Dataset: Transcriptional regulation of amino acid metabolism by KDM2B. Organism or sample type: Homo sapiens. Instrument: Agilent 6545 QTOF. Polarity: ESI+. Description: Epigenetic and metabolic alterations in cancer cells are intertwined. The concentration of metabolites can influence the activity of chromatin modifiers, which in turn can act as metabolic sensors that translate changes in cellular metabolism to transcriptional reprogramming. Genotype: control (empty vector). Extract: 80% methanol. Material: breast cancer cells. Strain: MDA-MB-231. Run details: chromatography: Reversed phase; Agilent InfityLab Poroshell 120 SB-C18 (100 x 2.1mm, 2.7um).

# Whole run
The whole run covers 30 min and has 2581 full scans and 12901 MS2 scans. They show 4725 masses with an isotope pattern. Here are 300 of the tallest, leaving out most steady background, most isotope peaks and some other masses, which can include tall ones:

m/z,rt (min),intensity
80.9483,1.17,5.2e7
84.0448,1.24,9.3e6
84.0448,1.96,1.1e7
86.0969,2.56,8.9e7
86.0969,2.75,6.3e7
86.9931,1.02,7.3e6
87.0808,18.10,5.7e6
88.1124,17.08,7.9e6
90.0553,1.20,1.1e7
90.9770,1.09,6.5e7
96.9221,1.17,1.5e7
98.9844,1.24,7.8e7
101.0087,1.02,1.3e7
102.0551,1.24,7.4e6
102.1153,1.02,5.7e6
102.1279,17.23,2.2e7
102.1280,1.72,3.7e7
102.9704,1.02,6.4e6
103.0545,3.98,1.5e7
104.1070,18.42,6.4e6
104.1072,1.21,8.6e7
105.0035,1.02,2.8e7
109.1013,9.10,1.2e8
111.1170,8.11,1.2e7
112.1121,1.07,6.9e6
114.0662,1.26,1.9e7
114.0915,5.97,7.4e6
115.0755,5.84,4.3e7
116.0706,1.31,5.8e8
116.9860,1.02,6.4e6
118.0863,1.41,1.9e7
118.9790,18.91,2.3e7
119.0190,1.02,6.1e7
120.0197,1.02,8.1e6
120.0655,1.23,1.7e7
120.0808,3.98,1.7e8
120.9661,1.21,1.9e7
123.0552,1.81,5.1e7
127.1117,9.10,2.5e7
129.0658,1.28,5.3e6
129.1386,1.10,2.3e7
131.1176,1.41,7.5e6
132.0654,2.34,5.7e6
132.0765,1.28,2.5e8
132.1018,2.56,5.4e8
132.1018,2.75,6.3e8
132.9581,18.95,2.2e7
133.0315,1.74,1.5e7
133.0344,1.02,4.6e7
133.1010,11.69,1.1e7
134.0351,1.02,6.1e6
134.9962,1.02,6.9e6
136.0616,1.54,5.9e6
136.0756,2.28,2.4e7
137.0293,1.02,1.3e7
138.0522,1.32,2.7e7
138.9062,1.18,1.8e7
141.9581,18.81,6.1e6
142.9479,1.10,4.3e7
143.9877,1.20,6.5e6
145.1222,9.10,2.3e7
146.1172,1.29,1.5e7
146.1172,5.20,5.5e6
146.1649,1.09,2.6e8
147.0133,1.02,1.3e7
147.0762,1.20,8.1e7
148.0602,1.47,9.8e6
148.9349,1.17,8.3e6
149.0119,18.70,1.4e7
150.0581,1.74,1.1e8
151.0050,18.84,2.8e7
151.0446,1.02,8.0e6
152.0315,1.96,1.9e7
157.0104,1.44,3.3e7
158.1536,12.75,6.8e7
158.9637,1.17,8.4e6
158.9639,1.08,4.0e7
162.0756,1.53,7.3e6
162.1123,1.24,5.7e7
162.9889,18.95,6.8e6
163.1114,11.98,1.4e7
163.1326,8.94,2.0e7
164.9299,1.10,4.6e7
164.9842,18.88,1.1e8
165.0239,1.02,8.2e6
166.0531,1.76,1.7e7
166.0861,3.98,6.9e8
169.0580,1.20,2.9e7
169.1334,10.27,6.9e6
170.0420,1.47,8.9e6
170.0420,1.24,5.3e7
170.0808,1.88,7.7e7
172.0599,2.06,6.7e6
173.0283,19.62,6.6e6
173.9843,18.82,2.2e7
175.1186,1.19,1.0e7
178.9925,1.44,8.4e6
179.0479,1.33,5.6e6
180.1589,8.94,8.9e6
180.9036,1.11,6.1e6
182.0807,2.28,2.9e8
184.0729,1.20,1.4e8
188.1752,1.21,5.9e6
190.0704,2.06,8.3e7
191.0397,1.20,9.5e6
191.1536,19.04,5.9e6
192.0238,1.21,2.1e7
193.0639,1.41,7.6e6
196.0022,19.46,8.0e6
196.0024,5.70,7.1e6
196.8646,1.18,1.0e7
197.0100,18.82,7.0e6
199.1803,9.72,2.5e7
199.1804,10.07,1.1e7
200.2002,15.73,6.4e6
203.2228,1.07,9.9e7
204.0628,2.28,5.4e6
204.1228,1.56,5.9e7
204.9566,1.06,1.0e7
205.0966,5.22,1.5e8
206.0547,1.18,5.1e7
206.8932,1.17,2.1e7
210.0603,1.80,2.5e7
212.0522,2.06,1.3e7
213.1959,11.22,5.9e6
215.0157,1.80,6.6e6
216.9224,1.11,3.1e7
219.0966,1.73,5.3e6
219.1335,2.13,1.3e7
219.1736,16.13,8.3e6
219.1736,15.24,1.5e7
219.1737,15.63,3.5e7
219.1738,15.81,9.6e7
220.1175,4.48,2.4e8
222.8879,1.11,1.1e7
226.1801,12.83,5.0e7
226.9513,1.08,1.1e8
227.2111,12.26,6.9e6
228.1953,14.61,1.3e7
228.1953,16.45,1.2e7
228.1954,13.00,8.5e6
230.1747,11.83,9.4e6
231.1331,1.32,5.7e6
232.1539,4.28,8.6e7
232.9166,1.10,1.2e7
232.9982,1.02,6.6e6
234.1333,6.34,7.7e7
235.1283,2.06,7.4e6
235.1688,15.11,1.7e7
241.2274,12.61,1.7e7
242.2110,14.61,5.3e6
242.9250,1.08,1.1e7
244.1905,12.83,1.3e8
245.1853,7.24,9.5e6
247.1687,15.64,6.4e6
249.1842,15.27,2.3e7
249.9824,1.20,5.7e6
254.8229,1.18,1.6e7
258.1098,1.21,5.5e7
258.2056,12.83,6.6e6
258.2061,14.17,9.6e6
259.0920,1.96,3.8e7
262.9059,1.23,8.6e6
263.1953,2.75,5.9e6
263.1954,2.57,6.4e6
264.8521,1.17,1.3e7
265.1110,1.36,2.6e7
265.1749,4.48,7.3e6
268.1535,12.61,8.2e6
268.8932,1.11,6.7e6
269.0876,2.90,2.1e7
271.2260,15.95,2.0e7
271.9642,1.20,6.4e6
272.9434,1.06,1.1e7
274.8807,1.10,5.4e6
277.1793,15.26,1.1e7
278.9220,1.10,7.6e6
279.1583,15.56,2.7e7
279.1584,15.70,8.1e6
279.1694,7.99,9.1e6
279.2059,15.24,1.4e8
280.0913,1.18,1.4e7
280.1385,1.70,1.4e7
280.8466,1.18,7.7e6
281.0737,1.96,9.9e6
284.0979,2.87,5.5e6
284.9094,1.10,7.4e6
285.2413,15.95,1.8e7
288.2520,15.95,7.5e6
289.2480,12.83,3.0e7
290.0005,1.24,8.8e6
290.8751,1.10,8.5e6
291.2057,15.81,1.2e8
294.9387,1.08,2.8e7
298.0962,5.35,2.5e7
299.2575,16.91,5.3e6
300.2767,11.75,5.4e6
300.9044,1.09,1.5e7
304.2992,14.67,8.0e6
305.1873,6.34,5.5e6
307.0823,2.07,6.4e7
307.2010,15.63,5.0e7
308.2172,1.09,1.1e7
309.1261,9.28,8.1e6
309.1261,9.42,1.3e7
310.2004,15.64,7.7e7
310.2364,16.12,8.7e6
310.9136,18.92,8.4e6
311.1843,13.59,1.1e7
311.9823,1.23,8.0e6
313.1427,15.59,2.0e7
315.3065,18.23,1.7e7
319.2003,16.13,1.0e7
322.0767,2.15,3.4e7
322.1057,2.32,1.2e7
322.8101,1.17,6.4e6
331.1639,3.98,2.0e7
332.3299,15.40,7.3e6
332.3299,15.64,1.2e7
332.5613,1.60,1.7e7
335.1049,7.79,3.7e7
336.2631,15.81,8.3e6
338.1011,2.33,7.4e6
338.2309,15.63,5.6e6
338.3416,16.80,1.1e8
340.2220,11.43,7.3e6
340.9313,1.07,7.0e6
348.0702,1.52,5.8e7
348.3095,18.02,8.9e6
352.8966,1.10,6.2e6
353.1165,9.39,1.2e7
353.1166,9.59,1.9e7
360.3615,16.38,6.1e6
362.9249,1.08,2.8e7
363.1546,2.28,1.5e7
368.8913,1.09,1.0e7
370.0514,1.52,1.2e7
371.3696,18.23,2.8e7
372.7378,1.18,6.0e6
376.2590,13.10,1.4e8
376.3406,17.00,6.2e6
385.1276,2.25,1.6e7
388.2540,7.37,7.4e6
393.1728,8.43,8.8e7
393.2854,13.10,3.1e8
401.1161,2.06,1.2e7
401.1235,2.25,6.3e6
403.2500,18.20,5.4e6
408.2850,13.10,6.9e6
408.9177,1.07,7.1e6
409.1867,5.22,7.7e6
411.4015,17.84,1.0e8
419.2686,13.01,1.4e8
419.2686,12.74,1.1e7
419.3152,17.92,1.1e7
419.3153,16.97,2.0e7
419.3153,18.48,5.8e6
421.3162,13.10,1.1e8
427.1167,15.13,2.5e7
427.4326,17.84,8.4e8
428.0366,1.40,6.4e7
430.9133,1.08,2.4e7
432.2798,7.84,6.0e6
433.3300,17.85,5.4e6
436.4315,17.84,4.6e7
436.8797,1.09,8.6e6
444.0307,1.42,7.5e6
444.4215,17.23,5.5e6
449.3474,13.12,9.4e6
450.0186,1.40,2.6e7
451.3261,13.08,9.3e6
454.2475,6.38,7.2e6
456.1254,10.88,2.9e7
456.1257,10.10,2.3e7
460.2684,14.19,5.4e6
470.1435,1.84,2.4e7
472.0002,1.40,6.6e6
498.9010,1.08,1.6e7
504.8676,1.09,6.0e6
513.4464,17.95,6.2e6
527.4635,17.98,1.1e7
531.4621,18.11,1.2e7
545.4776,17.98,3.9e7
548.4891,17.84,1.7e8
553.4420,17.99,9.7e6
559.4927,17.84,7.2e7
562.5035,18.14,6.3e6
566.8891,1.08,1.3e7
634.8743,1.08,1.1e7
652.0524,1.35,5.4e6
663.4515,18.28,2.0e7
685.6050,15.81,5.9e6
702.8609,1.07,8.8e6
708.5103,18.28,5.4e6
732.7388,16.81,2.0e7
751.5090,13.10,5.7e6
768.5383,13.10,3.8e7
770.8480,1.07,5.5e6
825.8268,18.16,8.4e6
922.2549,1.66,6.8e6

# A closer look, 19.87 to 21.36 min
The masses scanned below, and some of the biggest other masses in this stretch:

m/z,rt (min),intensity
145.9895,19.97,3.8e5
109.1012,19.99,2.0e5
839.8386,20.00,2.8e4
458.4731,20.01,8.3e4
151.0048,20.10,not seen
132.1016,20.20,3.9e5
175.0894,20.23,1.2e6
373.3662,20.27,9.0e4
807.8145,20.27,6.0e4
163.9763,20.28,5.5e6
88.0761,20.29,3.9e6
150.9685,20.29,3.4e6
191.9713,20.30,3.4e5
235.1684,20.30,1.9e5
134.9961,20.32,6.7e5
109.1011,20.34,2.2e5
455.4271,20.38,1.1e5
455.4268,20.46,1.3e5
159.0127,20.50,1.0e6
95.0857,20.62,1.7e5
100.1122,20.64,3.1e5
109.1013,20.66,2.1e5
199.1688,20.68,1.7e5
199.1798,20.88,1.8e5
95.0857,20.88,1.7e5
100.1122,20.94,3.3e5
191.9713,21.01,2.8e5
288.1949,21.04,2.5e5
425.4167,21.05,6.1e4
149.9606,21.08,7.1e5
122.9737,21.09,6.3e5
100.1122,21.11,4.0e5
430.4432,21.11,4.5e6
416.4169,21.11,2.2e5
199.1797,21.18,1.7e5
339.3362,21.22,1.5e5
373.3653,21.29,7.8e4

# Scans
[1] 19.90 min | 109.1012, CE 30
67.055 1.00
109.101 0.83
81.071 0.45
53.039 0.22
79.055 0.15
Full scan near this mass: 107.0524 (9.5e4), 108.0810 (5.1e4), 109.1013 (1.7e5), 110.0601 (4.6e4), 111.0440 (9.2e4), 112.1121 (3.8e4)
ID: Composition C8H13+; not identified further.
Assigned peaks:
- 53.039 C4H5+ loss of C4H8
- 67.055 C5H7+ loss of C3H6
- 79.055 C6H7+ loss of C2H6
- 81.071 C6H9+ loss of C2H4
- 109.101 C8H13+ (precursor)

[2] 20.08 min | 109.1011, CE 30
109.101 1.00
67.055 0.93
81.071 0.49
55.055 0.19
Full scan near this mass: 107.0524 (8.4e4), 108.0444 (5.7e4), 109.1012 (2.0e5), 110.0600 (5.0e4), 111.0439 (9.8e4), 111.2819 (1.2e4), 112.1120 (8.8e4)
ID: Composition C8H13+; not identified further.
Assigned peaks:
- 55.055 C4H7+ loss of C4H6
- 67.055 C5H7+ loss of C3H6
- 81.071 C6H9+ loss of C2H4
- 109.101 C8H13+ (precursor)

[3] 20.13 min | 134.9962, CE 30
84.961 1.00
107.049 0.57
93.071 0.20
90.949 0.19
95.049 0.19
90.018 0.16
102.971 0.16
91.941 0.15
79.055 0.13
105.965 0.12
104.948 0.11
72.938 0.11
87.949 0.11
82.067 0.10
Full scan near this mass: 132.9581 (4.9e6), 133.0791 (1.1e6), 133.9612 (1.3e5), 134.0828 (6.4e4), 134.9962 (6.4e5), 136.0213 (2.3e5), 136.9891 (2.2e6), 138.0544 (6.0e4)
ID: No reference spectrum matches. Formula: undetermined. Mass differences fit CH4O to 102.971.

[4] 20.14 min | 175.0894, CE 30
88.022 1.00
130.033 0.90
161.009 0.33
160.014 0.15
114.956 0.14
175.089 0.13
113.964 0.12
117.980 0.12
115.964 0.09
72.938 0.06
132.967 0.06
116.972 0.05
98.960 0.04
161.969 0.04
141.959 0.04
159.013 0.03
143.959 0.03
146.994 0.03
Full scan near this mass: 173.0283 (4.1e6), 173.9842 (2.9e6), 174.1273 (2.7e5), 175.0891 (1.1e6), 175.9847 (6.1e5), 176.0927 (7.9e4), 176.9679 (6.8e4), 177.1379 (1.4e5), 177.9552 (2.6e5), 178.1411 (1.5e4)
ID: Tentative composition C7H15N2OS+. This spectrum alone may not be enough to confirm it.
Assigned peaks:
- 88.022 C3H6NS+ loss of C4H9NO
- 130.033 C5H8NOS+ loss of C2H7N
- 175.089 C7H15N2OS+ (precursor)
Ranked candidates for C7H14N2OS [M+H]+:
- N,N-dimethylmorpholine-4-carbothioamide, CN(C)C(=S)N1CCOCC1 0.42
- other 0.58

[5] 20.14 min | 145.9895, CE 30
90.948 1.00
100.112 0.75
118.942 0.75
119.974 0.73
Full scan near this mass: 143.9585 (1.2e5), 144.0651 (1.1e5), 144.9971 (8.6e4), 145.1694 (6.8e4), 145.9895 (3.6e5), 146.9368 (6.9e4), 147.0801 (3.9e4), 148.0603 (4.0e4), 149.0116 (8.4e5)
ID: Likely inorganic or metal-containing ion.

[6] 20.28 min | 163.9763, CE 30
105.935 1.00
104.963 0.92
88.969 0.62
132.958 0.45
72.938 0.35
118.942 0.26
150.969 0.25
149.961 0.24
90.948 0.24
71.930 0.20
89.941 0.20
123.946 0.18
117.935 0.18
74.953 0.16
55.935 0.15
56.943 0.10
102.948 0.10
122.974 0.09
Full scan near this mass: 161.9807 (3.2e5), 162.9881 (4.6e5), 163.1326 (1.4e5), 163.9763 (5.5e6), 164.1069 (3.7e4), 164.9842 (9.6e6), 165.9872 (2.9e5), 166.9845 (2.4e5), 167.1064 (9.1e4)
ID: Likely inorganic or metal-containing ion.

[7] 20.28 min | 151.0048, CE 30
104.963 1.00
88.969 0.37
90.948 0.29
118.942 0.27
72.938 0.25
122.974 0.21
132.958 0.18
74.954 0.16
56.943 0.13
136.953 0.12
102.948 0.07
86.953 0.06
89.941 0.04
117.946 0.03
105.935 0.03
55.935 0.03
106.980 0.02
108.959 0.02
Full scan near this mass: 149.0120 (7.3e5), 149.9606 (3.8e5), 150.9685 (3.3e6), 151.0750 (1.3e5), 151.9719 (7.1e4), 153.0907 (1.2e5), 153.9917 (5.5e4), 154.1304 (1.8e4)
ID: Likely inorganic or metal-containing ion.

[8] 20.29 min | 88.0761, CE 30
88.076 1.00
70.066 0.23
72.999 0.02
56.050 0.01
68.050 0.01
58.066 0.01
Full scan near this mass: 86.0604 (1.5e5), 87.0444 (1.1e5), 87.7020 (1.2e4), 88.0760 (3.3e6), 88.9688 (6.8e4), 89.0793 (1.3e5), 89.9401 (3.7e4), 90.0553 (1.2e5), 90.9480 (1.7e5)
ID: Composition C4H10NO+; not identified further.
Assigned peaks:
- 56.050 C3H6N+ loss of CH4O
- 70.066 C4H8N+ loss of H2O
- 88.076 C4H10NO+ (precursor)
Ranked candidates:
- Diethanolamine, OCCNCCO as [M+H-H2O]+ 0.28
- 1,2-dimethylaziridin-2-ol, CN1CC1(C)O as [M+H]+ 0.05
- 2-(1-Aziridinyl)ethanol, OCCN1CC1 as [M+H]+ 0.04
- other 0.63

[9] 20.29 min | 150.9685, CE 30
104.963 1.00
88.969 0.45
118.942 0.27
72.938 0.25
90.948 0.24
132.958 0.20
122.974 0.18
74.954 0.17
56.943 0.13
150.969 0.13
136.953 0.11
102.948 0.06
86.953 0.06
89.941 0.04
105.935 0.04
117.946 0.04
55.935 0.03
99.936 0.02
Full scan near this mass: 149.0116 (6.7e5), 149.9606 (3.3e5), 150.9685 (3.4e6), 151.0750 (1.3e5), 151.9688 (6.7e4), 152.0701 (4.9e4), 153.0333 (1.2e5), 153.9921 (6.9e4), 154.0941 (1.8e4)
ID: Likely inorganic or metal-containing ion.

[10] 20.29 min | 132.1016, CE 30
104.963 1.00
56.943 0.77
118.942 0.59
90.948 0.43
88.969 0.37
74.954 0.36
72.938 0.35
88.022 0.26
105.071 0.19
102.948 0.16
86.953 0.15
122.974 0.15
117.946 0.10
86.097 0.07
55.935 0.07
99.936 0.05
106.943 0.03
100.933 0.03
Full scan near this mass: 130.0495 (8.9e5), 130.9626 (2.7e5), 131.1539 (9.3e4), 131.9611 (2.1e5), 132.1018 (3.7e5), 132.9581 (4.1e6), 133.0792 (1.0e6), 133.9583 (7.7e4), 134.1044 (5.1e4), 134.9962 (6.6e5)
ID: Composition C6H14NO2+; not identified further. Much of the strong signal is not assigned to this ion.

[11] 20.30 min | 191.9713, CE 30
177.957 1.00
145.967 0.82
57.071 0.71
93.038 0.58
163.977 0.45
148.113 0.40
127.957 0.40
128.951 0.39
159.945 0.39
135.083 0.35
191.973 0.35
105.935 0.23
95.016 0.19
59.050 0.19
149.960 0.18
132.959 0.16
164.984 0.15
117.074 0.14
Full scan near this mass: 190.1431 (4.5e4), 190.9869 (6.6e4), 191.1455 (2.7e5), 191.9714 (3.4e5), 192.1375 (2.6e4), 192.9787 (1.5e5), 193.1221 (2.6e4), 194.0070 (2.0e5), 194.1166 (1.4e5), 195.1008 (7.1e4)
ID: Likely inorganic or metal-containing ion.

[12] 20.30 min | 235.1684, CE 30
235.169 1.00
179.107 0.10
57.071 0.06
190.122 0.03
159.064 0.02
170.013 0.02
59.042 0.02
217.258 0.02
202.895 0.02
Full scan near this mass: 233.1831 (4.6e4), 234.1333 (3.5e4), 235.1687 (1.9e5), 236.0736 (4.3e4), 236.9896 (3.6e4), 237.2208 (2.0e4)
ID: Likely formula C15H22O2 ([M+H]+, ion C15H23O2+). This scan alone may not settle the call.
Assigned peaks:
- 57.071 C4H9+ loss of C11H14O2
- 179.107 C11H15O2+ loss of C4H8
- 235.169 C15H23O2+ (precursor)
Ranked candidates for C15H22O2 [M+H]+:
- 3,5-Ditert-butyl-4-hydroxybenzaldehyde, CC(C)(C)c1cc(C=O)cc(C(C)(C)C)c1O 0.31
- 3,5-Di-tert-butylsalicylaldehyde, CC(C)(C)c1cc(C=O)c(O)c(C(C)(C)C)c1 0.06
- other 0.63

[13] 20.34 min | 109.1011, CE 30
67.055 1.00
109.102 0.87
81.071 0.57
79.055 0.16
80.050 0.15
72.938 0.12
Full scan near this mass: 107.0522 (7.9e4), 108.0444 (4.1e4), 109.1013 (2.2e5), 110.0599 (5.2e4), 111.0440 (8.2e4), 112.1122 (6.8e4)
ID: Composition C8H13+; not identified further.
Assigned peaks:
- 67.055 C5H7+ loss of C3H6
- 79.055 C6H7+ loss of C2H6
- 81.071 C6H9+ loss of C2H4
- 109.102 C8H13+ (precursor)

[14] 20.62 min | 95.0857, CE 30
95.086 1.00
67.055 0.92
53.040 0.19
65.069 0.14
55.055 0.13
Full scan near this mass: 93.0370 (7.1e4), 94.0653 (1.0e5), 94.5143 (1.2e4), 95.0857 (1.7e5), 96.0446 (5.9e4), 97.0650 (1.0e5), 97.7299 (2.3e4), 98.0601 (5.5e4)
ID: Composition C7H11+; not identified further.
Assigned peaks:
- 55.055 C4H7+ loss of C3H4
- 67.055 C5H7+ loss of C2H4
- 95.086 C7H11+ (precursor)

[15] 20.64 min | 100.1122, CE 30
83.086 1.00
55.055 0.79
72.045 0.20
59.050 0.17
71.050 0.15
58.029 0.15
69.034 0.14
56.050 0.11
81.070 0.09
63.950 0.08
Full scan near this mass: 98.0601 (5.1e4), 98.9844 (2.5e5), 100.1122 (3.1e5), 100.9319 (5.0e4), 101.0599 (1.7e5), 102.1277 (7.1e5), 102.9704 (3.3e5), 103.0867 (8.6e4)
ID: Likely formula C6H13N ([M+H]+, ion C6H14N+).
Assigned peaks:
- 55.055 C4H7+ loss of C2H7N
- 56.050 C3H6N+ loss of C3H8
- 83.086 C6H11+ loss of NH3
Ranked candidates for C6H13N [M+H]+:
- Cyclohexylamine, NC1CCCCC1 0.43
- other 0.57

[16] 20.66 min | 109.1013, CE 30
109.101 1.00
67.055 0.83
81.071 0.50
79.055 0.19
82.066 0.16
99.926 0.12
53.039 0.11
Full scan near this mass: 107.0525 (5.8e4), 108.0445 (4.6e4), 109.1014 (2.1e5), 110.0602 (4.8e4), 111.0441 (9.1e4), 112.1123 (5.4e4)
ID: Composition C8H13+; not identified further.
Assigned peaks:
- 53.039 C4H5+ loss of C4H8
- 67.055 C5H7+ loss of C3H6
- 79.055 C6H7+ loss of C2H6
- 81.071 C6H9+ loss of C2H4
- 109.101 C8H13+ (precursor)

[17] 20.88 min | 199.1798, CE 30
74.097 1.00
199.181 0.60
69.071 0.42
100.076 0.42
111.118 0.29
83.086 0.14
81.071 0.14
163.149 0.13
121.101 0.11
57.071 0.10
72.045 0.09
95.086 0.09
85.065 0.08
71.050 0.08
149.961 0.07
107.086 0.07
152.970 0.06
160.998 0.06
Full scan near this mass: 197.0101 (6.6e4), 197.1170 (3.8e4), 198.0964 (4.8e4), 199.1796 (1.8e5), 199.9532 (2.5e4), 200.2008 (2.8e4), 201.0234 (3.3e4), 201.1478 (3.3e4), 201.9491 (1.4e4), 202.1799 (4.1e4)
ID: Likely formula C11H22N2O ([M+H]+, ion C11H23N2O+).
Assigned peaks:
- 57.071 C4H9+ loss of C7H14N2O
- 69.071 C5H9+ loss of C6H14N2O
- 71.050 C4H7O+ loss of C7H16N2
- 72.045 C3H6NO+ loss of C8H17N
- 74.097 C4H12N+ loss of C7H11NO
- 81.071 C6H9+ loss of C5H14N2O
- 83.086 C6H11+ loss of C5H12N2O
- 85.065 C5H9O+ loss of C6H14N2
- 95.086 C7H11+ loss of C4H12N2O
- 100.076 C5H10NO+ loss of C6H13N
- 107.086 C8H11+
- 111.118 C8H15+ loss of C3H8N2O
- 121.101 C9H13+
- 199.181 C11H23N2O+ (precursor)
Ranked candidates for C11H22N2O [M+H]+:
- 3-cyclohexyl-1,1-diethylurea, CCN(CC)C(=O)NC1CCCCC1 0.26
- other 0.74

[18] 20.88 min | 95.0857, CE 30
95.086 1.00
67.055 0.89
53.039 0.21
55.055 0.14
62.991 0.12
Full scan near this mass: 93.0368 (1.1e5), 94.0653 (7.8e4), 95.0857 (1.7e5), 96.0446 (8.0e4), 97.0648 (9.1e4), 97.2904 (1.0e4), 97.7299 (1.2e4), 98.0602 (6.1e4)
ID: Composition C7H11+; not identified further.
Assigned peaks:
- 53.039 C4H5+ loss of C3H6
- 55.055 C4H7+ loss of C3H4
- 67.055 C5H7+ loss of C2H4
- 95.086 C7H11+ (precursor)

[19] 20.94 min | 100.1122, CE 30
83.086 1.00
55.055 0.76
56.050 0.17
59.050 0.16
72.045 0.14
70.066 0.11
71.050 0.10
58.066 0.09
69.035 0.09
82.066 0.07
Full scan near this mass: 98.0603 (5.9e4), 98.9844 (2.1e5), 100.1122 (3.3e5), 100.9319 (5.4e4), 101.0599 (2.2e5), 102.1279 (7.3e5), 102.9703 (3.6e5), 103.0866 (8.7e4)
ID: Likely formula C6H13N ([M+H]+, ion C6H14N+). Class: Organonitrogen compounds.
Assigned peaks:
- 55.055 C4H7+ loss of C2H7N
- 56.050 C3H6N+ loss of C3H8
- 58.066 C3H8N+ loss of C3H6
- 70.066 C4H8N+ loss of C2H6
- 83.086 C6H11+ loss of NH3
Ranked candidates for C6H13N [M+H]+:
- Cyclohexylamine, NC1CCCCC1 0.39
- other 0.61

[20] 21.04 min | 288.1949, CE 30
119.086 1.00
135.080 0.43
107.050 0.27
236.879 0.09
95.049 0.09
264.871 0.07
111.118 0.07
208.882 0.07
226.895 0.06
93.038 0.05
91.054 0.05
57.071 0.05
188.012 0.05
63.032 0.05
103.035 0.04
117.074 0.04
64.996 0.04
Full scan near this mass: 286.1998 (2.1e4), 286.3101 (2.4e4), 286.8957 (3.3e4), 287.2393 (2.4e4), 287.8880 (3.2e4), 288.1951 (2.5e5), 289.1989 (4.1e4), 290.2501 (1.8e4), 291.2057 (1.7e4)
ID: Likely formula C18H22O2 ([M+NH4]+, ion C18H26NO2+).
Assigned peaks:
- 57.071 C4H9+
- 91.054 C7H7+ loss of C11H19NO2
- 95.049 C6H7O+ loss of C12H19NO
- 107.050 C7H7O+ loss of C11H19NO
- 111.118 C8H15+ loss of C10H11NO2
- 119.086 C9H11+ loss of C9H15NO2
- 135.080 C9H11O+ loss of C9H15NO
Ranked candidates for C18H22O2 [M+NH4]+:
- Dicumyl peroxide, CC(C)(OOC(C)(C)c1ccccc1)c1ccccc1 0.10
- other 0.90

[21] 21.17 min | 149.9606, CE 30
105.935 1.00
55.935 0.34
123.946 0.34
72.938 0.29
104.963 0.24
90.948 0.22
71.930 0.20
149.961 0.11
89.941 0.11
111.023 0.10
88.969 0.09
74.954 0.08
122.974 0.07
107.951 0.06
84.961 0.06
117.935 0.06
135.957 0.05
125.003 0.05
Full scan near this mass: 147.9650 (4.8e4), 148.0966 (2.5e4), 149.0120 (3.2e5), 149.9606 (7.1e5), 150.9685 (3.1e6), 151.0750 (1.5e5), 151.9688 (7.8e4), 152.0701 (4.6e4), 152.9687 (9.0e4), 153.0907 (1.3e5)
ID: Likely inorganic or metal-containing ion.

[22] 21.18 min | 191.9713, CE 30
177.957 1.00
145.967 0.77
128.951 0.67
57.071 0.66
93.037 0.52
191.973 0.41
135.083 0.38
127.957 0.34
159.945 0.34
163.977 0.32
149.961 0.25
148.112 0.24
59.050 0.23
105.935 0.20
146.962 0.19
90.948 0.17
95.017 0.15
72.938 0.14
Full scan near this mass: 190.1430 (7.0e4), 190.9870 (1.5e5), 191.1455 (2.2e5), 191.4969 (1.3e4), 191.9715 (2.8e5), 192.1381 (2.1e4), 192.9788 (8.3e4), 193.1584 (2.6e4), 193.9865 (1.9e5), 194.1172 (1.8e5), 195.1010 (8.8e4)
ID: Likely inorganic or metal-containing ion.

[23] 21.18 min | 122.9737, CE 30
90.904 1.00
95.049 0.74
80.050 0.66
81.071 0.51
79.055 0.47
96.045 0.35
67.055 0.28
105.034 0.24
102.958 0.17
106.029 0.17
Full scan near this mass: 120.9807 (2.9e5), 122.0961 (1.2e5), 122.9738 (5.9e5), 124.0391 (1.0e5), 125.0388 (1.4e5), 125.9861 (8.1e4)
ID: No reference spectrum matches. Formula: undetermined.

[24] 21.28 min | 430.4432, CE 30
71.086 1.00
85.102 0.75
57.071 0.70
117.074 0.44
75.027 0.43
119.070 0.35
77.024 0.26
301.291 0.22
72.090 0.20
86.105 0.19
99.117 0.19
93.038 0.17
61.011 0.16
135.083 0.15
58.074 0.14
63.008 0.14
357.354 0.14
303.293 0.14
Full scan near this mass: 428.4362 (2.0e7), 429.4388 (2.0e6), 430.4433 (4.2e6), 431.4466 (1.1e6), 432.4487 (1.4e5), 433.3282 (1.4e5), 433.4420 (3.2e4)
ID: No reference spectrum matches. Formula: undetermined. Fragments with one fitting formula: 119.070 C5H11O3+, 99.117 C7H15+, 85.102 C6H13+, 77.024 C2H5O3+, 71.086 C5H11+.

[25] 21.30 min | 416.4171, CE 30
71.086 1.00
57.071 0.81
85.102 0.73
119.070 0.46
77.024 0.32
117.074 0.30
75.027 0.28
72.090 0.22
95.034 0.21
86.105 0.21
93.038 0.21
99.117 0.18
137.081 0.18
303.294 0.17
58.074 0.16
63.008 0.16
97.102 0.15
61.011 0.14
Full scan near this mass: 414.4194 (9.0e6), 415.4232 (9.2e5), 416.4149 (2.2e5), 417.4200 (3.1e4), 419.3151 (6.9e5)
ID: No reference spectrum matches. Formula: undetermined. Fragments with one fitting formula: 119.070 C5H11O3+, 99.117 C7H15+, 97.102 C7H13+, 85.102 C6H13+, 77.024 C2H5O3+, 71.086 C5H11+.

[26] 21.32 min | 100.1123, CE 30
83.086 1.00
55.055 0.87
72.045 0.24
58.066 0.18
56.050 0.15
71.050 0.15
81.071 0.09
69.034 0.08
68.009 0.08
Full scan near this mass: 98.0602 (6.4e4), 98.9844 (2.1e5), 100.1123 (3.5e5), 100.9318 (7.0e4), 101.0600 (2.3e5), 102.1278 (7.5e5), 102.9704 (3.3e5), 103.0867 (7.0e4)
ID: Likely formula C6H13N ([M+H]+, ion C6H14N+).
Assigned peaks:
- 55.055 C4H7+ loss of C2H7N
- 56.050 C3H6N+ loss of C3H8
- 58.066 C3H8N+ loss of C3H6
- 83.086 C6H11+ loss of NH3
Ranked candidates for C6H13N [M+H]+:
- Cyclohexylamine, NC1CCCCC1 0.42
- other 0.58

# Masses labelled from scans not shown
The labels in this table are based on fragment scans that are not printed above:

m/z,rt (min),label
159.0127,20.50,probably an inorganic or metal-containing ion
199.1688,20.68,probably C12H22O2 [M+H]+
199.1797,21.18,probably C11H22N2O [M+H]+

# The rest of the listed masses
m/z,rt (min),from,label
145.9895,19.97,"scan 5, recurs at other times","probably an inorganic or metal-containing ion (perhaps background, or a peak's tail)"
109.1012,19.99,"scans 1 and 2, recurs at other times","C8H13+ (perhaps background, or a peak's tail)"
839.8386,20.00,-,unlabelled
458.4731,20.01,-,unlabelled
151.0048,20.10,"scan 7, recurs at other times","probably an inorganic or metal-containing ion (not in the survey scan, so doubtful) (perhaps background, or a peak's tail)"
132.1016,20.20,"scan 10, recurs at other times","probably C6H14NO2+ (the spectrum may be mixed) (perhaps background, or a peak's tail)"
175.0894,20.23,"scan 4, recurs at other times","tentatively C7H15N2OS+ (perhaps background, or a peak's tail)"
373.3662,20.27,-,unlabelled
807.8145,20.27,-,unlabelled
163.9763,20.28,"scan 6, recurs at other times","probably an inorganic or metal-containing ion (perhaps background, or a peak's tail)"
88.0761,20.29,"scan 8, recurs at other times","C4H10NO+ (perhaps background, or a peak's tail)"
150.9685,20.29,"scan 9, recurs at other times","probably an inorganic or metal-containing ion (perhaps background, or a peak's tail)"
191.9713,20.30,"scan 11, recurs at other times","probably an inorganic or metal-containing ion (perhaps background, or a peak's tail)"
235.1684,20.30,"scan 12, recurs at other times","probably C15H22O2 [M+H]+ (perhaps background, or a peak's tail)"
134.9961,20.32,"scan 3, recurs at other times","unlabelled (perhaps background, or a peak's tail)"
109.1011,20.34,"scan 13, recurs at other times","C8H13+ (perhaps background, or a peak's tail)"
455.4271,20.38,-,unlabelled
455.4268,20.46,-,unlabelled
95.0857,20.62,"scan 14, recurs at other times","C7H11+ (perhaps background, or a peak's tail)"
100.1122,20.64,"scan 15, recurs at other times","probably C6H13N [M+H]+ (perhaps background, or a peak's tail)"
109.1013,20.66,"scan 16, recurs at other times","C8H13+ (perhaps background, or a peak's tail)"
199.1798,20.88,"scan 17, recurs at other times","probably C11H22N2O [M+H]+ (perhaps background, or a peak's tail)"
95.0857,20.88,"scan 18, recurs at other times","C7H11+ (perhaps background, or a peak's tail)"
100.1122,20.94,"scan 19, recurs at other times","probably C6H13N [M+H]+ (perhaps background, or a peak's tail)"
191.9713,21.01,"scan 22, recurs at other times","probably an inorganic or metal-containing ion (perhaps background, or a peak's tail)"
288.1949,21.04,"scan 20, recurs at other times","probably C18H22O2 [M+NH4]+ (perhaps background, or a peak's tail)"
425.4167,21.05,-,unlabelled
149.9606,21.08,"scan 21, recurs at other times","probably an inorganic or metal-containing ion (perhaps background, or a peak's tail)"
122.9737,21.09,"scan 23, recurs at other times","unlabelled (perhaps background, or a peak's tail)"
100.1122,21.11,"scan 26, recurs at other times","probably C6H13N [M+H]+ (perhaps background, or a peak's tail)"
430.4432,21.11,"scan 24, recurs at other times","unlabelled (perhaps background, or a peak's tail)"
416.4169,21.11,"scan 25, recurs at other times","unlabelled (perhaps background, or a peak's tail)"
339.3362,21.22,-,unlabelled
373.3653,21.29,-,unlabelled